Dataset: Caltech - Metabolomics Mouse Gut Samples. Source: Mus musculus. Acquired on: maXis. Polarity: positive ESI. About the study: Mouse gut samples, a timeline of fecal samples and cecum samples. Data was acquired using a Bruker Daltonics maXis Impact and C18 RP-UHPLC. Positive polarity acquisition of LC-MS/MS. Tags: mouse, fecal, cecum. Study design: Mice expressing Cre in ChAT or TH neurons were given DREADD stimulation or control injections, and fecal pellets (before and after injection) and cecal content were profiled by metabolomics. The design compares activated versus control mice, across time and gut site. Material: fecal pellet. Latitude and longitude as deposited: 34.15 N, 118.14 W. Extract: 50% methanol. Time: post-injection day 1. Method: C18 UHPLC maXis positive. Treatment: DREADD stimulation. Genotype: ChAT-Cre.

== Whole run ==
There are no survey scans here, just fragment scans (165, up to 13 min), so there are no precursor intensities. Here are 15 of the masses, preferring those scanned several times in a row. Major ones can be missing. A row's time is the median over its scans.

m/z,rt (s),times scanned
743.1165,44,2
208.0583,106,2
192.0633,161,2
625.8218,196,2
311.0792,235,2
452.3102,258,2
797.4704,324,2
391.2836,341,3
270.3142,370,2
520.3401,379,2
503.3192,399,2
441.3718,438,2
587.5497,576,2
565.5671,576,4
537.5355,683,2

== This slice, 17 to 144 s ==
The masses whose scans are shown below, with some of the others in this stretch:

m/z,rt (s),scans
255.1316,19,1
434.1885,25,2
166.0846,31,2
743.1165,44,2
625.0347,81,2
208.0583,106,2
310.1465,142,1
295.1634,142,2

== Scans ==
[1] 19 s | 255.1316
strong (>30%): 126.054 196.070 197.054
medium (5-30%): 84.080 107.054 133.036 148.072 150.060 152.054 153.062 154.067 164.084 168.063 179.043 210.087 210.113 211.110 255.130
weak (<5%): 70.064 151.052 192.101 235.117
Tentative composition C12H19N2O4+. The call may need more than this one scan.
Peaks: 255.130 precursor | 197.054 C8H9N2O4+ | 196.070 C10H12O4+• | 192.101 C11H14NO2+ | 168.063 C8H10NO3+ | 126.054 C6H8NO2+ | 84.080 C5H10N+ | 70.064 C4H8N+
Chance of each structure: 0.08 NC(CCCC[n+]1cc(O)cc(CO)c1)C(=O)O as [M]+ | 0.06 Pyridosine, Cc1cc(=O)c(O)cn1CCCCC(N)C(=O)O as [M+H]+ | 0.03 Cc1c(O)c(=O)ccn1CCCCC(N)C(=O)O as [M+H]+ | 0.83 something else

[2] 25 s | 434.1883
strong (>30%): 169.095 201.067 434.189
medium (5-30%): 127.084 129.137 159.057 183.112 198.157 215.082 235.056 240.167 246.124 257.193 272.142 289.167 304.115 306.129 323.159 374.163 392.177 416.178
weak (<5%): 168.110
Ion C17H32N5O4S2+, likely [M+H]+ of C17H31N5O4S2; structure open. Likely class: Carboxylic acids and derivatives.
Peaks: 434.189 precursor | 392.177 C15H30N5O3S2+ | 374.163 C15H28N5O2S2+ | 289.167 C12H25N4O2S+ | 257.193 C12H25N4O2+ | 246.124 C10H20N3O2S+ | 240.167 C12H22N3O2+ | 198.157 C10H20N3O+ | 183.112 C9H15N2O2+ | 169.095 C8H13N2O2+ | 159.057 C6H11N2OS+ | 129.137 C7H17N2+

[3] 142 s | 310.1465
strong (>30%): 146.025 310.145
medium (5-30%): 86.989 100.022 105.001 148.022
Tentative composition C16H24NO3S+.
Peaks: 310.145 precursor | 146.025 C5H8NO2S+ | 100.022 C4H6NS+ | 86.989 C3H3OS+
Chance of each structure for C16H23NO3S [M+H]+: 0.10 CCC(C)(C)c1ccc(OCC2NC(C(=O)O)CS2)cc1 | 0.08 Cc1ccc(C(C)(C)C)c(OCC2NC(C(=O)O)CS2)c1 | 0.82 something else

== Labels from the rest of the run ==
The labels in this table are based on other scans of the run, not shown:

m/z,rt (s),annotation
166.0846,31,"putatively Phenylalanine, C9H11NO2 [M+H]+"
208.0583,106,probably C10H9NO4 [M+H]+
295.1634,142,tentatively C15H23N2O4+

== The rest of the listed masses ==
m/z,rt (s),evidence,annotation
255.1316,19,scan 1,tentatively C12H19N2O4+
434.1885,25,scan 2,probably C17H31N5O4S2 [M+H]+
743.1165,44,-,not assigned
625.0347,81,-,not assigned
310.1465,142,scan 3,tentatively C16H24NO3S+